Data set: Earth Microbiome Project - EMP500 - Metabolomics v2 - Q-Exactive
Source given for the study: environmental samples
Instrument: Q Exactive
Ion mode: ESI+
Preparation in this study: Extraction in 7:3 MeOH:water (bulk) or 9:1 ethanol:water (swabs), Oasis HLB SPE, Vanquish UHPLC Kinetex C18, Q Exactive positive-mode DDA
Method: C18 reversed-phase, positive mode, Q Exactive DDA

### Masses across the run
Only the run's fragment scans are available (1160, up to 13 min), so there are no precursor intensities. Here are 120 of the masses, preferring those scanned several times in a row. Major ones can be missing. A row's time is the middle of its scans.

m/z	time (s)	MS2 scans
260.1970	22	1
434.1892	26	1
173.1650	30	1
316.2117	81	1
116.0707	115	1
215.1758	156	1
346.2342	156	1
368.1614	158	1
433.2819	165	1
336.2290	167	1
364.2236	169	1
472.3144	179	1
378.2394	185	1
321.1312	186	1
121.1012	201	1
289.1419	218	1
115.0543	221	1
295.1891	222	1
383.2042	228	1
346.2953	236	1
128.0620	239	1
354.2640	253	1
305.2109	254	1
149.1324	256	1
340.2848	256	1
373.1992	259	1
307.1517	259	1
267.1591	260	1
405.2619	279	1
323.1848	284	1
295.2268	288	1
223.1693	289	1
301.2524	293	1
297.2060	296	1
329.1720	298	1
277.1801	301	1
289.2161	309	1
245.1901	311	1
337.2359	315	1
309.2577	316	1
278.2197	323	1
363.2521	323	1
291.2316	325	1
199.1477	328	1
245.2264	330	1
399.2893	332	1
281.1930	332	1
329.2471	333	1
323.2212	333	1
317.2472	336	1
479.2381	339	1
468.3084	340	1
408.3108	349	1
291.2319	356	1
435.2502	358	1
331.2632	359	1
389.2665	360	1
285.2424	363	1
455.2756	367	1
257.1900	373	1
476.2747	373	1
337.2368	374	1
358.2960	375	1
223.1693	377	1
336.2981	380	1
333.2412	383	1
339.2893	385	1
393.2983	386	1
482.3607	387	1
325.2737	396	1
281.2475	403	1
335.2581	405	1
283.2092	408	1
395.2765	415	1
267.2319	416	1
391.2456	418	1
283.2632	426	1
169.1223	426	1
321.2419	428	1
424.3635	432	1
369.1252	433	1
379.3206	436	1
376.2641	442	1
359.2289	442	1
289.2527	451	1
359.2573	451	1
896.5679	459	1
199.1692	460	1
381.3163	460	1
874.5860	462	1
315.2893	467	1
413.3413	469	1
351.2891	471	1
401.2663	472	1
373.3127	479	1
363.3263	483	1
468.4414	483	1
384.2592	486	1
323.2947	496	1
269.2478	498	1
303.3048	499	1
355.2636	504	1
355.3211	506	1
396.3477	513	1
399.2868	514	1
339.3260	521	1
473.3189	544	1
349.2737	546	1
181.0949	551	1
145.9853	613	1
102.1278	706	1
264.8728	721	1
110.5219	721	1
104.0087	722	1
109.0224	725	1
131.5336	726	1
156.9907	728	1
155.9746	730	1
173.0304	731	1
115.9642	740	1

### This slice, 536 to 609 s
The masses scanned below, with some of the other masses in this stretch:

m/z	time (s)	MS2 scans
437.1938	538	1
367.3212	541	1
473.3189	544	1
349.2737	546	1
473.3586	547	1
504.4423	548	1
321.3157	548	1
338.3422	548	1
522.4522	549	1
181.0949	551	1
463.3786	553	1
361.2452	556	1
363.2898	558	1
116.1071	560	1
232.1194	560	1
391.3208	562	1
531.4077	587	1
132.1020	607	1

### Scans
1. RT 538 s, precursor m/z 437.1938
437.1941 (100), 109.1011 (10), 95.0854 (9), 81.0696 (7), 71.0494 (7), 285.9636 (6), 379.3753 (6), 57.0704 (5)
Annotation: Best ion formula, uncertain: C24H30NaO6+. (p = 0.50).
Assigned peaks: m/z 57.0704 C4H9+; m/z 71.0494 C4H7O+; m/z 81.0696 C6H9+; m/z 95.0854 C7H11+; m/z 109.1011 C8H13+; m/z 437.1941 C24H30NaO6+ precursor

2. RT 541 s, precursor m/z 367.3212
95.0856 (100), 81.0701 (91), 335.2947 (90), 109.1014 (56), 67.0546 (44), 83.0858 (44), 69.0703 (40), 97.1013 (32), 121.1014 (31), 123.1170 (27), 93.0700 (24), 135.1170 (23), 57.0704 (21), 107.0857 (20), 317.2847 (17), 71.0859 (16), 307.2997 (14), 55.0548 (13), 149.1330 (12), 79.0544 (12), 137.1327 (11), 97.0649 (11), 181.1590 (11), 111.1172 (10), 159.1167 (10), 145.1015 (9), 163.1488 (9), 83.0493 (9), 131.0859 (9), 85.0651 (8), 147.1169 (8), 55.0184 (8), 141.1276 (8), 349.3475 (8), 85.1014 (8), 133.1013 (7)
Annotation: A weak lead: FA 22:2;O methyl ester, C23H42O3, [M+H]+. (p = 0.55).
Assigned peaks: m/z 55.0184 C3H3O+; m/z 55.0548 C4H7+; m/z 57.0704 C4H9+; m/z 67.0546 C5H7+; m/z 69.0703 C5H9+; m/z 71.0859 C5H11+; m/z 79.0544 C6H7+; m/z 81.0701 C6H9+; m/z 83.0493 C5H7O+; m/z 83.0858 C6H11+; m/z 85.0651 C5H9O+; m/z 85.1014 C6H13+; m/z 93.0700 C7H9+; m/z 95.0856 C7H11+; m/z 97.0649 C6H9O+; m/z 97.1013 C7H13+; m/z 107.0857 C8H11+; m/z 109.1014 C8H13+; m/z 111.1172 C8H15+; m/z 137.1327 C10H17+; m/z 141.1276 C9H17O+; m/z 163.1488 C12H19+; m/z 181.1590 C12H21O+; m/z 307.2997 C21H39O+ loss of C2H4O2; m/z 317.2847 C22H37O+; m/z 335.2947 C22H39O2+ loss of CH4O

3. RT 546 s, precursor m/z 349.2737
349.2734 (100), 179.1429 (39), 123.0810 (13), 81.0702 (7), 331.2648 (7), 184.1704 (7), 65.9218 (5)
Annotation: Best ion formula, uncertain: C22H37O3+. (p = 0.74).
Possible structures for C22H36O3 [M+H]+ (probability): 12,15-Epoxy-13,14-dimethyleicosa-10,12,14-trienoic acid, CCCCCc1oc(C=CCCCCCCCCC(=O)O)c(C)c1C 39%; C=CCC1(C(C)C)CCC(C)(C(O)CC(=O)C(C)=CCCC(=C)C)O1 3%; not listed 58%
Assigned peaks: m/z 81.0702 C6H9+; m/z 123.0810 C8H11O+; m/z 179.1429 C12H19O+; m/z 349.2734 C22H37O3+ precursor

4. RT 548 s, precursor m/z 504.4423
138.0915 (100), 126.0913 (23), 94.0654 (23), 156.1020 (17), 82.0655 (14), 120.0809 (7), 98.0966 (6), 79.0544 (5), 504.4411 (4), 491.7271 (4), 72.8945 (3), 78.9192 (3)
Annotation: Best ion formula, uncertain: C32H58NO3+. (p = 0.67).
Assigned peaks: m/z 79.0544 C6H7+; m/z 82.0655 C5H8N+; m/z 94.0654 C6H8N+; m/z 98.0966 C6H12N+; m/z 120.0809 C8H10N+; m/z 126.0913 C7H12NO+; m/z 138.0915 C8H12NO+; m/z 156.1020 C8H14NO2+; m/z 504.4411 C32H58NO3+ precursor

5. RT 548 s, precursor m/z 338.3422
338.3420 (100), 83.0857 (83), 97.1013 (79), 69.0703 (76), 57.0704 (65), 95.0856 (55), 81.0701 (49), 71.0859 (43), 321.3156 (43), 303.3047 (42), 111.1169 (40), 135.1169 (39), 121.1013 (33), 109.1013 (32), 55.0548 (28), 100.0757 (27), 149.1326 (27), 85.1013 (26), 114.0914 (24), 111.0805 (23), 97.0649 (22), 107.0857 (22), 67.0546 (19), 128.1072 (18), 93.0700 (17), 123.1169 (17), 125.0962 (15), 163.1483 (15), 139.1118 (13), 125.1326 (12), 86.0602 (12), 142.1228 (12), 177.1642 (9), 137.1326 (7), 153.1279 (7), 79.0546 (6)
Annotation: C22H44NO+; most likely C22H43NO as [M+H]+. No structure assigned. (p = 0.95). Likely class: Fatty Acyls.
Assigned peaks: m/z 55.0548 C4H7+; m/z 57.0704 C4H9+; m/z 67.0546 C5H7+; m/z 69.0703 C5H9+; m/z 71.0859 C5H11+; m/z 79.0546 C6H7+; m/z 81.0701 C6H9+; m/z 83.0857 C6H11+; m/z 85.1013 C6H13+; m/z 86.0602 C4H8NO+; m/z 93.0700 C7H9+; m/z 95.0856 C7H11+; m/z 97.0649 C6H9O+; m/z 97.1013 C7H13+; m/z 100.0757 C5H10NO+; m/z 107.0857 C8H11+; m/z 109.1013 C8H13+; m/z 111.0805 C7H11O+; m/z 111.1169 C8H15+; m/z 114.0914 C6H12NO+; m/z 125.0962 C8H13O+; m/z 125.1326 C9H17+; m/z 128.1072 C7H14NO+; m/z 137.1326 C10H17+; m/z 139.1118 C9H15O+; m/z 142.1228 C8H16NO+; m/z 153.1279 C10H17O+; m/z 163.1483 C12H19+; m/z 177.1642 C13H21+; m/z 303.3047 C22H39+ loss of H2O + NH3; m/z 321.3156 C22H41O+ loss of NH3; m/z 338.3420 C22H44NO+ precursor

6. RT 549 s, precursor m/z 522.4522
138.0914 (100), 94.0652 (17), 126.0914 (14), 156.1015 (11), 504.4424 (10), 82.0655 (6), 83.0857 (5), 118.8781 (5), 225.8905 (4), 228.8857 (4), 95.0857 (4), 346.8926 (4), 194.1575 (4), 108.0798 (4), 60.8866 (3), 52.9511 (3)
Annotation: Best ion formula, uncertain: C32H60NO4+. (p = 0.75).
Assigned peaks: m/z 82.0655 C5H8N+; m/z 83.0857 C6H11+; m/z 94.0652 C6H8N+; m/z 95.0857 C7H11+; m/z 126.0914 C7H12NO+; m/z 138.0914 C8H12NO+; m/z 156.1015 C8H14NO2+; m/z 504.4424 C32H58NO3+ loss of H2O

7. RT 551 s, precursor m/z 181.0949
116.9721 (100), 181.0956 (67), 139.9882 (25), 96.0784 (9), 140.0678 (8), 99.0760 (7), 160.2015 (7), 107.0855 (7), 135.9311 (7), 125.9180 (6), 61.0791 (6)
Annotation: Best ion formula, uncertain: C7H14N2NaO2+. Much of the strong signal is not assigned to this ion.

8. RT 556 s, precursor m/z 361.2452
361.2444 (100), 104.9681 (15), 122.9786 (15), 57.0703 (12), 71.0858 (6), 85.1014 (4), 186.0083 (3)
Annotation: Small ions: 85.1014 C6H13+, 71.0858 C5H11+, 57.0703 C4H9+.

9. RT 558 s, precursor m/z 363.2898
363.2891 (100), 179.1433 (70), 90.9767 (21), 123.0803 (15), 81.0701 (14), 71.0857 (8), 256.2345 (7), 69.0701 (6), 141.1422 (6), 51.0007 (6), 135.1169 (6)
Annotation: Small ions: 123.0803 C8H11O+, 81.0701 C6H9+, 71.0857 C5H11+, 69.0701 C5H9+.

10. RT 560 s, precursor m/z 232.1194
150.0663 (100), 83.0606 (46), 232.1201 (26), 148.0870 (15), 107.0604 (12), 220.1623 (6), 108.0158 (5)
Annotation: Best ion formula, uncertain: C11H14N5O+. The call may need more than this one scan. (p = 0.70).
Assigned peaks: m/z 83.0606 C4H7N2+; m/z 107.0604 C6H7N2+; m/z 148.0870 C8H10N3+ loss of C3H4N2O; m/z 150.0663 C7H8N3O+ loss of C4H6N2; m/z 232.1201 C11H14N5O+ precursor

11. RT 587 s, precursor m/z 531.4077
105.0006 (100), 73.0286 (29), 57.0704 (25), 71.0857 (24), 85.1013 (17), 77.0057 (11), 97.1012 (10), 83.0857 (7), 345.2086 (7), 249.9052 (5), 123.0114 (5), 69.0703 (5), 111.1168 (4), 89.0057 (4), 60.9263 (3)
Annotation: Likely CCCCCCCCCCCCOC(=O)CCSCCC(=O)OCCCCCCC(O)CCCCC or a close isomer (C30H58O5S, [M+H]+). (p = 0.87). Likely class: Carboxylic acids and derivatives.
Assigned peaks: m/z 57.0704 C4H9+; m/z 69.0703 C5H9+; m/z 71.0857 C5H11+; m/z 73.0286 C3H5O2+; m/z 77.0057 C2H5OS+; m/z 83.0857 C6H11+; m/z 85.1013 C6H13+; m/z 97.1012 C7H13+; m/z 105.0006 C3H5O2S+; m/z 111.1168 C8H15+; m/z 123.0114 C3H7O3S+; m/z 345.2086 C18H33O4S+

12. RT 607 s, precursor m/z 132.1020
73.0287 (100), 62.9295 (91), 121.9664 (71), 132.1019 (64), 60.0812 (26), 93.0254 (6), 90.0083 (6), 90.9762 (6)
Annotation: C6H14NO2+; most likely C6H14NO2 as [M]+. No structure assigned.

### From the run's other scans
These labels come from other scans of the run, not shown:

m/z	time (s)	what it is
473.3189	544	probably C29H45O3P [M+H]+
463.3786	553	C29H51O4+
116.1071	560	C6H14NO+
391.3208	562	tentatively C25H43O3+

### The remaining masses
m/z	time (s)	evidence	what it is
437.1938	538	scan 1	tentatively C24H30NaO6+
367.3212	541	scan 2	tentatively FA 22:2;O methyl ester, C23H42O3 [M+H]+
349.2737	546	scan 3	tentatively C22H37O3+
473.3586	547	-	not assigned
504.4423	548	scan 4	tentatively C32H58NO3+
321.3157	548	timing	probably [M+H-NH3]+ of the molecule that gives 338.3422 (C22H43NO)
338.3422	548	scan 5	probably C22H43NO [M+H]+
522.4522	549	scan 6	tentatively C32H60NO4+
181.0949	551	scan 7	tentatively C7H14N2NaO2+ (the spectrum may be mixed)
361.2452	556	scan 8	not assigned
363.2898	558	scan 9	not assigned
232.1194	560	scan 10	tentatively C11H14N5O+
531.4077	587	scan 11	likely CCCCCCCCCCCCOC(=O)CCSCCC(=O)OCCCCCCC(O)CCCCC or an isomer, C30H58O5S [M+H]+, usually a lab contaminant
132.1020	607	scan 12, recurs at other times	probably C6H14NO2 [M]+ (perhaps background, or a peak's tail)

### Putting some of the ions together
- At 548 s, 2 masses probably come from one molecule, C22H43NO: 338.3422 [M+H]+ and 321.3157 [M+H-NH3]+.